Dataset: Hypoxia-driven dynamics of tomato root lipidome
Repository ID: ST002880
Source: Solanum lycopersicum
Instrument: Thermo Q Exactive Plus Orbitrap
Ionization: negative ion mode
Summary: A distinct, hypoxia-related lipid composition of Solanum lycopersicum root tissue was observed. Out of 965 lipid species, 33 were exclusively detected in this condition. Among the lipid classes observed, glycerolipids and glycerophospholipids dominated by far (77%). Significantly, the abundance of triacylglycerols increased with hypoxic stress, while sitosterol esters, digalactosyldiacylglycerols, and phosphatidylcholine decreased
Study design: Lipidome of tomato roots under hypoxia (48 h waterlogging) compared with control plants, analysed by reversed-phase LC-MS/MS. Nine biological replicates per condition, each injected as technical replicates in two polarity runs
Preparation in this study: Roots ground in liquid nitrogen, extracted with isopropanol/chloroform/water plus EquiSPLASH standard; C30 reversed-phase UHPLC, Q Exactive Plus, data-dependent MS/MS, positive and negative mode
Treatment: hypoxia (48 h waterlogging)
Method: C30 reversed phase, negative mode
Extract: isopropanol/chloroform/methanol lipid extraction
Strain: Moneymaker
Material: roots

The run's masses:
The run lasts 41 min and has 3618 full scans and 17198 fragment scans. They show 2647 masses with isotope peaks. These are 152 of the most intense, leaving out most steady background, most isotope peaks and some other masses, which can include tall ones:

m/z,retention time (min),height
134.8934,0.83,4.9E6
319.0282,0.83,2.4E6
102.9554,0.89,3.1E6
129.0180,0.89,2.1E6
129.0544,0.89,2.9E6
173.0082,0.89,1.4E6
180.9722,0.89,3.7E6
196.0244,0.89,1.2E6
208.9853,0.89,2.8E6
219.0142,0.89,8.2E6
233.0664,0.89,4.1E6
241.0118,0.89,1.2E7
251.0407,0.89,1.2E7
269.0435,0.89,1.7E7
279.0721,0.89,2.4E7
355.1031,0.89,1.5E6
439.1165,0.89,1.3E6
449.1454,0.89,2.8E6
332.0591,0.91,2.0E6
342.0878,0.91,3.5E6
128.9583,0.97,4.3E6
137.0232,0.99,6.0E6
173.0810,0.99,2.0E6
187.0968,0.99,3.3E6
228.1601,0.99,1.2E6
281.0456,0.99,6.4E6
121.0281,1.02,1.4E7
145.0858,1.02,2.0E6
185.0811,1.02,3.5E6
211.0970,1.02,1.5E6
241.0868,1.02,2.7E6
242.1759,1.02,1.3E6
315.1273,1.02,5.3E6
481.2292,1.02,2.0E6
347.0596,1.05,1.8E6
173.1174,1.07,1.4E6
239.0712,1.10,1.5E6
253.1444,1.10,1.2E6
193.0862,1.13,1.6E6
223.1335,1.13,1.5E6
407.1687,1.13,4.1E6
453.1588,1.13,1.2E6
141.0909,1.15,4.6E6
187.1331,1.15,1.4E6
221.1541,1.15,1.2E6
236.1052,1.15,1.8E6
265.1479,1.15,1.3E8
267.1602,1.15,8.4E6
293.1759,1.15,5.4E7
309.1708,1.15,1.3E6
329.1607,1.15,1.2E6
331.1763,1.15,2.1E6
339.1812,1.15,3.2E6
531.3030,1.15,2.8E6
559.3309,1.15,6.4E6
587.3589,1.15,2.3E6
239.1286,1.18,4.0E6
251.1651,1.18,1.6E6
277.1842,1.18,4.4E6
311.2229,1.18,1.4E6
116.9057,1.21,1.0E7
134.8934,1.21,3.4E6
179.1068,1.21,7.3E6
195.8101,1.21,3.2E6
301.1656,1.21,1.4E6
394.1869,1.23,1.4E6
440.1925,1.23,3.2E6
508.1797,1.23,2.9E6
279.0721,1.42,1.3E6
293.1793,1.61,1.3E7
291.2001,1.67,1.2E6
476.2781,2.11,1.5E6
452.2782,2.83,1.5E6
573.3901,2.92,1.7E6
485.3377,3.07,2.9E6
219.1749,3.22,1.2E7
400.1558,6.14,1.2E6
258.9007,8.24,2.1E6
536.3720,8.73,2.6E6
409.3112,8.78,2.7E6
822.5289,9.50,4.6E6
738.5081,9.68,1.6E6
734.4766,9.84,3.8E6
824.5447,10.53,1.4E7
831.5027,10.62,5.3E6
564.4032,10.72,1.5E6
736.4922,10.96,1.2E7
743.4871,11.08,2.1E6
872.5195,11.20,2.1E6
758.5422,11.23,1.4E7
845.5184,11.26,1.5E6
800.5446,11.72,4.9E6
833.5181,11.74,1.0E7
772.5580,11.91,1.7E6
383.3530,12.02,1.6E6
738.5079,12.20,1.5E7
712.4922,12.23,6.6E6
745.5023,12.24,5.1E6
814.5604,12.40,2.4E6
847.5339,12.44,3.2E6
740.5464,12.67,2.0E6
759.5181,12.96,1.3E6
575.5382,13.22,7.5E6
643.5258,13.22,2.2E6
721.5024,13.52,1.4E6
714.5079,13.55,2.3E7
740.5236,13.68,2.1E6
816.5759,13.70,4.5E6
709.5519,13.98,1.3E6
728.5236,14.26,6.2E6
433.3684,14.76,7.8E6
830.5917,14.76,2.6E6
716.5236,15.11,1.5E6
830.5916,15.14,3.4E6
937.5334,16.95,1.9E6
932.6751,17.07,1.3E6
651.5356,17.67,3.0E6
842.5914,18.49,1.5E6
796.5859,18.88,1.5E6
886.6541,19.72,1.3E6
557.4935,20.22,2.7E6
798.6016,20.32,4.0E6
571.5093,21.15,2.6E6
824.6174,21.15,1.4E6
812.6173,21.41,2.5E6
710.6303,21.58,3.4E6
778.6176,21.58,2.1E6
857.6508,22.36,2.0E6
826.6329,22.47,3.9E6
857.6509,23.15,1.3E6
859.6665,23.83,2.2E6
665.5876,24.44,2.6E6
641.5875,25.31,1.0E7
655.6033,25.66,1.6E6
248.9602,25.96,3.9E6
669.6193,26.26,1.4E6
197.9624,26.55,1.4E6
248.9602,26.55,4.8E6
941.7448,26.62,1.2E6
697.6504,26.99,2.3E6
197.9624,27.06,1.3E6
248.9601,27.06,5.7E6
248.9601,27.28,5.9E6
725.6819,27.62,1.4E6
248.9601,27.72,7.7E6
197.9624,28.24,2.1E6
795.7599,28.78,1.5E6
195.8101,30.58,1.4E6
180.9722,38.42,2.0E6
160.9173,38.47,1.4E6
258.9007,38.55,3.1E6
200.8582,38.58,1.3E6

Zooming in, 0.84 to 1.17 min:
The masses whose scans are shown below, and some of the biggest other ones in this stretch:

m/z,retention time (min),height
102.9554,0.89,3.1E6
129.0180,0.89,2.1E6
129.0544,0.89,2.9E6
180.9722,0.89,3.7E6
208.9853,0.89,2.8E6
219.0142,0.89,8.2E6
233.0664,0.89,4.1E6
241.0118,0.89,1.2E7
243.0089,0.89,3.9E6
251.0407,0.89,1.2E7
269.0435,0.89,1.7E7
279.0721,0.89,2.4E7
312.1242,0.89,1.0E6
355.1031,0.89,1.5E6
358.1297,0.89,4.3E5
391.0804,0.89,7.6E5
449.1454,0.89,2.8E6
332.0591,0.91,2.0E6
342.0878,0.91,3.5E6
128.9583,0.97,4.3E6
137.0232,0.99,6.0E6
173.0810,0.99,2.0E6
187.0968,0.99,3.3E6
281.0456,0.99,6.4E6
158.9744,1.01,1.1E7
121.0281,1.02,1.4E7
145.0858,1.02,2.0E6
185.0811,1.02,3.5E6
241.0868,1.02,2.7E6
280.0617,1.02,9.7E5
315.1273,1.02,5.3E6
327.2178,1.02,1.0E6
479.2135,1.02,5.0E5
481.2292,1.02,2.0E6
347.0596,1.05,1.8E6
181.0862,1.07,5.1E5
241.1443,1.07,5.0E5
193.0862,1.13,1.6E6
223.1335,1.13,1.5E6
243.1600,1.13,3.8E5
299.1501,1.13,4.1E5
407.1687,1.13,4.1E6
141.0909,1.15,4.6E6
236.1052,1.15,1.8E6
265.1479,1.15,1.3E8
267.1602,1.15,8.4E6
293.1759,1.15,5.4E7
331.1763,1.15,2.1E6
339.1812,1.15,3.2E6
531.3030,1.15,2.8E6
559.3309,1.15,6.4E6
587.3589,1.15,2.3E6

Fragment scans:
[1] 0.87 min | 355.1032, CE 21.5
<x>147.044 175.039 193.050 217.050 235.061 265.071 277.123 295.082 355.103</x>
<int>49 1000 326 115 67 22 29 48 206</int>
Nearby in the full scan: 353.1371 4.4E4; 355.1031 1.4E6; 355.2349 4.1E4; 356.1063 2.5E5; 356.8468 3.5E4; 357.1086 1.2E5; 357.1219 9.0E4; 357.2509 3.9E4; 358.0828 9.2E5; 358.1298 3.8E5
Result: [M-H]- of C16H20O9; a weak lead is Feruloyl Hexoside, COc1cc(C=CC(=O)OC2OC(CO)C(O)C(O)C2O)ccc1O or something close to it.
Peak assignments: 355.103 C16H19O9- (precursor); 295.082 C14H15O7- loss of C2H4O2; 235.061 C12H11O5- loss of C4H8O4; 217.050 C12H9O4- loss of C4H10O5; 193.050 C10H9O4- loss of C6H10O5; 175.039 C10H7O3- loss of C6H12O6; 147.044 C9H7O2-

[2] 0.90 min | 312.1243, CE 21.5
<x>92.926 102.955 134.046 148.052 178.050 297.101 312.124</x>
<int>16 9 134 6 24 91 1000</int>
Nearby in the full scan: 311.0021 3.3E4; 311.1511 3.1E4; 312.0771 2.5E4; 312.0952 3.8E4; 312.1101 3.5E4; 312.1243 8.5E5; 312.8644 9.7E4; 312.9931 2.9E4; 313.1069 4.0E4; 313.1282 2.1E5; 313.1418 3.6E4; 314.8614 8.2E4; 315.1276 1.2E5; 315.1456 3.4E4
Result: Likely feruloyltyramine, COc1cc(C=CC(=O)NCCc2ccc(O)cc2)ccc1O or a close isomer (C18H19NO4, [M-H]-).
Ranked candidates for C18H19NO4 [M-H]-: feruloyltyramine, COc1cc(C=CC(=O)NCCc2ccc(O)cc2)ccc1O: 0.49; COc1ccc(C=CC(=O)NCCc2ccc(O)cc2)cc1O: 0.05; N-Caffeoyl O-methyltyramine, COc1ccc(CCNC(=O)C=Cc2ccc(O)c(O)c2)cc1: 0.04; other: 0.42
Peak assignments: 312.124 C18H18NO4- (precursor); 297.101 C17H15NO4-•; 178.050 C9H8NO3- loss of C9H10O; 134.046 C4H8NO4- loss of C14H10

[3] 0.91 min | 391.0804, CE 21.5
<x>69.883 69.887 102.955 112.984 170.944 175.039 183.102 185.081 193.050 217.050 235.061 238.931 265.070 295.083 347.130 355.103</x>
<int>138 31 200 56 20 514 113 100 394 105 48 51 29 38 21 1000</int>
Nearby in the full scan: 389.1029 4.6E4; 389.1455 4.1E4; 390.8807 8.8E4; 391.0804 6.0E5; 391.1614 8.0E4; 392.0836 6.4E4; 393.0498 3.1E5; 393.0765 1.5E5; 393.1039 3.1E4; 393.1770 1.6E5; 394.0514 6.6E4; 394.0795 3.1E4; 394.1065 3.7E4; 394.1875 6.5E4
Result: Comes out with scan 1, and the two masses fit one molecule, C16H20O9, as [M-H]- there and [M+Cl]- here. So this ion is probably C16H20ClO9-.
Peak assignments: 355.103 C16H19O9- loss of HCl; 235.061 C12H11O5- loss of C4H9ClO4; 193.050 C10H9O4- loss of C6H11ClO5; 185.081 C9H13O4-; 183.102 C10H15O3-; 175.039 C10H7O3-

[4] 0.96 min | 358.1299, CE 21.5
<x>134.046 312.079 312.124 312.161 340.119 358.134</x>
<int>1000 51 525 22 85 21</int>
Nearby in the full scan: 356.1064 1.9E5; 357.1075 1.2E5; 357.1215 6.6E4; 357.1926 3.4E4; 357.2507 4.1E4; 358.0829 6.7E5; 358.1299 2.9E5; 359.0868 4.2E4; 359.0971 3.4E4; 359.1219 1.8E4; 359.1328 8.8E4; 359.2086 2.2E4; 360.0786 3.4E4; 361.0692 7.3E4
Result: Elutes with scan 2, and the two masses fit one molecule, C18H19NO4, as [M-H]- there and [M+HCOO]- here. So this ion is probably C19H20NO6-.
Peak assignments: 340.119 C19H18NO5- loss of H2O; 312.124 C18H18NO4- loss of CH2O2; 134.046 C4H8NO4-

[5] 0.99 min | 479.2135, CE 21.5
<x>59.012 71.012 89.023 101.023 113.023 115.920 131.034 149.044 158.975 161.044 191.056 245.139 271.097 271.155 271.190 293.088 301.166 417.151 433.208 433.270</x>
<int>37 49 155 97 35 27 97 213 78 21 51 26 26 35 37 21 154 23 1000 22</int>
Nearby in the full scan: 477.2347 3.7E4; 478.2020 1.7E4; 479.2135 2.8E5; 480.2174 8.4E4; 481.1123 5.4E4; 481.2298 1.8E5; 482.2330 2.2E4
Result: Composition C21H35O12-; not identified further.
Peak assignments: 433.208 C20H33O10- loss of CH2O2; 301.166 C15H25O6- loss of C6H10O6; 191.056 C7H11O6-; 149.044 C5H9O5-

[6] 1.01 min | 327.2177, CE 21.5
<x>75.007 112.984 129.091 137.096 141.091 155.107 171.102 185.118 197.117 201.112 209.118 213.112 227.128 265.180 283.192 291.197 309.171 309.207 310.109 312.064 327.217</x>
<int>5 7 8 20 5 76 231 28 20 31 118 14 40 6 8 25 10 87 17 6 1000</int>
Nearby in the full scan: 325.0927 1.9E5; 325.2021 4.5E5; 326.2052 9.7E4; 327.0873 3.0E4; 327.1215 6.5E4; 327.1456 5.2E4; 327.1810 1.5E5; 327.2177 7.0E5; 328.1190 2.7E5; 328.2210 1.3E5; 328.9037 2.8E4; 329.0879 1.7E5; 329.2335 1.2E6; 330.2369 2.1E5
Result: Composition C18H31O5-; not identified further.
Peak assignments: 327.217 C18H31O5- (precursor); 309.207 C18H29O4- loss of H2O; 291.197 C18H27O3- loss of 2 H2O; 227.128 C12H19O4- loss of C6H12O; 213.112 C11H17O4- loss of C7H14O; 209.118 C12H17O3- loss of C6H14O2; 197.117 C11H17O3- loss of C7H14O2; 185.118 C10H17O3- loss of C8H14O2; 171.102 C9H15O3- loss of C9H16O2

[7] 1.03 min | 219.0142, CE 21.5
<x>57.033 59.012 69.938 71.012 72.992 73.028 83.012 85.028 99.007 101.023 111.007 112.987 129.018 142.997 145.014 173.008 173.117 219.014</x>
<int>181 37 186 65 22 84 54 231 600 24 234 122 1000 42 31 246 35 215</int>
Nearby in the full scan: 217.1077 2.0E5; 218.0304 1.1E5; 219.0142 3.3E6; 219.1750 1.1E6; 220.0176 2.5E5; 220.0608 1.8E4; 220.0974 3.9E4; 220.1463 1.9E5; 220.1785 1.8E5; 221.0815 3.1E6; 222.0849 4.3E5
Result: Best ion formula, uncertain: C7H7O8-. This ion alone may not settle the call.

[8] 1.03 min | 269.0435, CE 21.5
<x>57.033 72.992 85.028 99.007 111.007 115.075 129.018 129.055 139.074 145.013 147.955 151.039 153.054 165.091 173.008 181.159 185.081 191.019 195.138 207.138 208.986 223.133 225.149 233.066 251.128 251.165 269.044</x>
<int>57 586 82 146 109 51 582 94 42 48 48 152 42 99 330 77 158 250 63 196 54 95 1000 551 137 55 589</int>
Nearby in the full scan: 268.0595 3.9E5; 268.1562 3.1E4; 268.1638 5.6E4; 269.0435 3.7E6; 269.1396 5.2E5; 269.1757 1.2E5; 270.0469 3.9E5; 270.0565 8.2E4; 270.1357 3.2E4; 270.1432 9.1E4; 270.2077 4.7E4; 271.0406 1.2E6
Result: Best ion formula, uncertain: C9H14ClO7-.

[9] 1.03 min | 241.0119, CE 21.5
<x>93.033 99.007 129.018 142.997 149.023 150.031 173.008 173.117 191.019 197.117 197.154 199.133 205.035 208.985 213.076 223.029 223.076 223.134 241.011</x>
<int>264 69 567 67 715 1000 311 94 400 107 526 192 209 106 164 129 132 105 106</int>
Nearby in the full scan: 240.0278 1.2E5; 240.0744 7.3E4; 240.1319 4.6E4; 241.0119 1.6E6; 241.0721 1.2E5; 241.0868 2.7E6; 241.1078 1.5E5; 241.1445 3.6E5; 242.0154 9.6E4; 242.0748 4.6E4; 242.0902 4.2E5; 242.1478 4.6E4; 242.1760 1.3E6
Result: Best ion formula, uncertain: C7H10ClO7-. This ion alone may not settle the call. The spectrum may be mixed.

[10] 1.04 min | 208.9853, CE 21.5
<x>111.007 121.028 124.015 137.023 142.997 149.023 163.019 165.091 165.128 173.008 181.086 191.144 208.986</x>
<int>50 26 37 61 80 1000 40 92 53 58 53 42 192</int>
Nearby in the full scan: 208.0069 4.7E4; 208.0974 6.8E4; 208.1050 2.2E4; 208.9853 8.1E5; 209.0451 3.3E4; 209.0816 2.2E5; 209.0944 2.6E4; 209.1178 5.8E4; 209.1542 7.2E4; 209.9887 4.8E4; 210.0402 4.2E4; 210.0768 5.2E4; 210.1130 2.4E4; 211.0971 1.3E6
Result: Appears at about the same time as scan 7, and together they fit one molecule, C6H6O6, as [M+HCOO]- there and [M+Cl]- here. So this ion is probably C6H6ClO6-.

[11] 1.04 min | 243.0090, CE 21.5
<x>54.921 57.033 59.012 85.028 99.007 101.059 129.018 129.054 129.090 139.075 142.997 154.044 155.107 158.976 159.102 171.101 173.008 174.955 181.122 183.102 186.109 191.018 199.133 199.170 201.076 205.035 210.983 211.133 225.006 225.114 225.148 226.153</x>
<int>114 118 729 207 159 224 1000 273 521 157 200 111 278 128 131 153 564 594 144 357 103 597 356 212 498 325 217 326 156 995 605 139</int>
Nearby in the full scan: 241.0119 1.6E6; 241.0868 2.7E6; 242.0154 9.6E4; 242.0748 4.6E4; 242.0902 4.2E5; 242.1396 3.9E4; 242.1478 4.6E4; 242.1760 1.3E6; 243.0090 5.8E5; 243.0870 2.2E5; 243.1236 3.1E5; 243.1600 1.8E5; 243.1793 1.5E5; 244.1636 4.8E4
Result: No annotation. The spectrum may be mixed.

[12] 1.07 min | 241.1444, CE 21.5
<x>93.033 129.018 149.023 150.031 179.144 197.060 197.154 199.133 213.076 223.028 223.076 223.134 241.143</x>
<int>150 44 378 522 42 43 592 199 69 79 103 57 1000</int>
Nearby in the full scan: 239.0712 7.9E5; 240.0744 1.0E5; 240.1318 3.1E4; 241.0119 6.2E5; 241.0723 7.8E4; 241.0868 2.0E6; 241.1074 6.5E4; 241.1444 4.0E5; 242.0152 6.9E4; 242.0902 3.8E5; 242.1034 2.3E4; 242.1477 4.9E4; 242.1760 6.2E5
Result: Best ion formula, uncertain: C13H21O4-. The spectrum may be mixed.

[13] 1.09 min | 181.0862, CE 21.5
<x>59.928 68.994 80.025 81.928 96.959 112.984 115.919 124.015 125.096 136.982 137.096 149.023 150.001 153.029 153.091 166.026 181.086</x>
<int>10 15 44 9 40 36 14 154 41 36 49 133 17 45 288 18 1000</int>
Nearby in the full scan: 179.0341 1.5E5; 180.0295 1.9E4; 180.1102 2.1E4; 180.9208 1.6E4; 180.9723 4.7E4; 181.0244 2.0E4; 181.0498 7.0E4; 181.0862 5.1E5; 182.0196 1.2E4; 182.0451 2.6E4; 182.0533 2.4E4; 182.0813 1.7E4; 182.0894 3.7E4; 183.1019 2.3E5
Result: Mass differences fit CO to 153.091, CO2 to 137.096.

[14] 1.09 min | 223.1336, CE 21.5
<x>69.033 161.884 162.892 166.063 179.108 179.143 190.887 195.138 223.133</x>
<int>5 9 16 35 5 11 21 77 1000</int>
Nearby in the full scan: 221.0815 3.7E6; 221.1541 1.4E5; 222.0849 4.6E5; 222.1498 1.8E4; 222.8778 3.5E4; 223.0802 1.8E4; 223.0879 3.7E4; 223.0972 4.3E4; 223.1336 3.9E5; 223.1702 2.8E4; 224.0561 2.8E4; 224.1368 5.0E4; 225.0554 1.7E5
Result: C13H19O3-; most likely C13H20O3 as [M-H]-. No structure assigned. This scan alone may not settle the call.
Peak assignments: 223.133 C13H19O3- (precursor); 195.138 C12H19O2- loss of CO; 179.143 C12H19O- loss of CO2; 179.108 C11H15O2- loss of C2H4O; 166.063 C9H10O3-•

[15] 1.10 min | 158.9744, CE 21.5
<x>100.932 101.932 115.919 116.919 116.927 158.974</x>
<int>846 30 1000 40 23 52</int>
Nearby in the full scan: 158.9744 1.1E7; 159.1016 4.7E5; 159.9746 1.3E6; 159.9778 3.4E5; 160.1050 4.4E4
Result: Likely inorganic or metal-containing ion.

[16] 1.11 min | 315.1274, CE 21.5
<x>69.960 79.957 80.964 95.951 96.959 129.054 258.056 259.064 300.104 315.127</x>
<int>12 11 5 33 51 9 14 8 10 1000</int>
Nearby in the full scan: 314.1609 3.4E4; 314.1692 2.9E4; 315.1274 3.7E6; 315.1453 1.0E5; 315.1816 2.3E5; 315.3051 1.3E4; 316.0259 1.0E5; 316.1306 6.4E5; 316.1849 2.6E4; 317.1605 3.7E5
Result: Best ion formula, uncertain: C15H23O5S-. This scan alone may not settle the call.

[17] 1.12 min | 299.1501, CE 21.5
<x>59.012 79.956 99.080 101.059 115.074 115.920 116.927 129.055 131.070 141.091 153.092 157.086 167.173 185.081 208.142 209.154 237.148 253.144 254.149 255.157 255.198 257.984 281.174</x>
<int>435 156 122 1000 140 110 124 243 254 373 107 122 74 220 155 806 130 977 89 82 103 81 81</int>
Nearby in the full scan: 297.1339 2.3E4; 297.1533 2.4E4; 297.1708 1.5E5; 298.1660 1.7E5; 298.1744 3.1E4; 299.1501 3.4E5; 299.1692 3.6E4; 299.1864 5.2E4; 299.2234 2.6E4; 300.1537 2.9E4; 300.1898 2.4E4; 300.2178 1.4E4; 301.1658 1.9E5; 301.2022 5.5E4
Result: Composition C15H23O6-; not identified further.
Peak assignments: 253.144 C14H21O4- loss of CH2O2; 209.154 C13H21O2- loss of C2H2O4; 185.081 C9H13O4- loss of C6H10O2; 157.086 C8H13O3- loss of C7H10O3; 153.092 C9H13O2- loss of C6H10O4; 141.091 C8H13O2- loss of C7H10O4; 129.055 C6H9O3- loss of C9H14O3

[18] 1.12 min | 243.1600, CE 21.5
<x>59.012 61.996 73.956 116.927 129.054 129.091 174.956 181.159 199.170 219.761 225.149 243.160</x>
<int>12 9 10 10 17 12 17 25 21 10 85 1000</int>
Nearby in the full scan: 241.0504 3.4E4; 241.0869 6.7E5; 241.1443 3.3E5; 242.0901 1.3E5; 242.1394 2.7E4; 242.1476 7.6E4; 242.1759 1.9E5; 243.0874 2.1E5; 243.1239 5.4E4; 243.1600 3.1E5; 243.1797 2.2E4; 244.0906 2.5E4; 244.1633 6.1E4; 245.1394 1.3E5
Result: C13H23O4-; most likely C13H24O4 as [M-H]-. No structure assigned.

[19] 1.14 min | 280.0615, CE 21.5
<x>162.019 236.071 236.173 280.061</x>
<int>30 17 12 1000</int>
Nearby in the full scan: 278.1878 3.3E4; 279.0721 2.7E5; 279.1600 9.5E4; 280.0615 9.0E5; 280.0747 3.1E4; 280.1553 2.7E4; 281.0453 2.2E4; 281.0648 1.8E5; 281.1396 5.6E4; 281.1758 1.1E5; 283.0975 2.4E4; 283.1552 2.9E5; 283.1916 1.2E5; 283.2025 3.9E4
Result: C16H10NO4-; most likely C16H11NO4 as [M-H]-. No structure assigned.
Ranked candidates for C16H11NO4 [M-H]-: 3-[(Benzofuran-2-carbonyl)-amino]-benzoic acid, O=C(O)c1cccc(NC(=O)c2cc3ccccc3o2)c1: 0.42; 4-(1-benzofuran-2-carbonylamino)benzoic acid, O=C(O)c1ccc(NC(=O)c2cc3ccccc3o2)cc1: 0.15; 2-benzyl-1,3-dioxoisoindole-5-carboxylic acid, O=C(O)c1ccc2c(c1)C(=O)N(Cc1ccccc1)C2=O: 0.05; other: 0.38
Peak assignments: 280.061 C16H10NO4- (precursor); 236.071 C15H10NO2- loss of CO2

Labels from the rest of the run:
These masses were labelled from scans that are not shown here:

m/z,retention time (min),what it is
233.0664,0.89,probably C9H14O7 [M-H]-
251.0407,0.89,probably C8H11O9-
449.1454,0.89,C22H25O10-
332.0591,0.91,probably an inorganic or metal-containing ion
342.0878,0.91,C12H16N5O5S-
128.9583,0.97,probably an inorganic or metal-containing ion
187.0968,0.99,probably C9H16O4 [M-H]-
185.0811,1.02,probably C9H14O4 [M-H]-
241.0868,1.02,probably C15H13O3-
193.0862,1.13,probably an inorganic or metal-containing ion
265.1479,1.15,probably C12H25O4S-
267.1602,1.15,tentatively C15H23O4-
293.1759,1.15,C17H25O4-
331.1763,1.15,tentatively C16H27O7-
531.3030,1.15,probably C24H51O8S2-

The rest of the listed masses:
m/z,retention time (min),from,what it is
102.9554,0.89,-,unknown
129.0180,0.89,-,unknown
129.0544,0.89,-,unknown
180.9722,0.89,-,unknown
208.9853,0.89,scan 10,tentatively C6H6ClO6-
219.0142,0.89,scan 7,tentatively C7H7O8-
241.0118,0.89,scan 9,tentatively C7H10ClO7- (the spectrum may be mixed)
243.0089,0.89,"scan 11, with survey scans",probably an isotope peak of 241.0118
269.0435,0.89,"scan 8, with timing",probably [M+Cl]- of the molecule that gives 233.0664 (C9H14O7)
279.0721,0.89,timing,probably [M+HCOO]- of the molecule that gives 233.0664 (C9H14O7)
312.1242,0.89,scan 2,"likely feruloyltyramine or an isomer, C18H19NO4 [M-H]-"
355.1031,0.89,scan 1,"tentatively Feruloyl Hexoside or an isomer, C16H20O9 [M-H]-"
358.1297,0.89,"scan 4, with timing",probably [M+HCOO]- of the molecule that gives 312.1242 (likely feruloyltyramine or an isomer)
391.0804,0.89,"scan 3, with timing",probably [M+Cl]- of the molecule that gives 355.1031 (tentatively Feruloyl Hexoside or an isomer)
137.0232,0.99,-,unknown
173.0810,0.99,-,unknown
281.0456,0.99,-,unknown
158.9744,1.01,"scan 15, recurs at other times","probably an inorganic or metal-containing ion (perhaps background, or a peak's tail)"
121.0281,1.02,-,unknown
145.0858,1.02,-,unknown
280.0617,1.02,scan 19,probably C16H11NO4 [M-H]-
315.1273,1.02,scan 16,tentatively C15H23O5S-
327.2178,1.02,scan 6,C18H31O5-
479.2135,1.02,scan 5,C21H35O12-
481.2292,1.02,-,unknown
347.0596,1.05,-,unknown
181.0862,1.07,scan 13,unknown
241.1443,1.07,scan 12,tentatively C13H21O4- (the spectrum may be mixed)
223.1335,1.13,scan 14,probably C13H20O3 [M-H]-
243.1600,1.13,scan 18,probably C13H24O4 [M-H]-
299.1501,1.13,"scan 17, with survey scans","probably an isotope peak of 297.1530, and not the ion that its scan alone suggests"
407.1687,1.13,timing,probably [M+CF3COO]- of the molecule that gives 293.1759 (C17H26O4)
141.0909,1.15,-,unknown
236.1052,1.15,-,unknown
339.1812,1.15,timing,probably [M+HCOO]- of the molecule that gives 293.1759 (C17H26O4)
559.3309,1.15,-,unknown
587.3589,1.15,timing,probably [2M-H]- of the molecule that gives 293.1759 (C17H26O4)

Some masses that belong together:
- At 0.89 min, 2 masses probably come from one molecule, likely feruloyltyramine or an isomer (C18H19NO4): 312.1242 [M-H]- and 358.1297 [M+HCOO]-.
- At 0.89 min, 2 masses probably come from one molecule, tentatively Feruloyl Hexoside or an isomer (C16H20O9): 355.1031 [M-H]- and 391.0804 [M+Cl]-.
- At 0.89 min, 3 masses probably come from one molecule, C9H14O7: 233.0664 [M-H]-, 279.0721 [M+HCOO]- and 269.0435 [M+Cl]-.
- At 1.15 min, 4 masses probably come from one molecule, C17H26O4: 293.1759 [M-H]-, 339.1812 [M+HCOO]-, 407.1687 [M+CF3COO]- and 587.3589 [2M-H]-.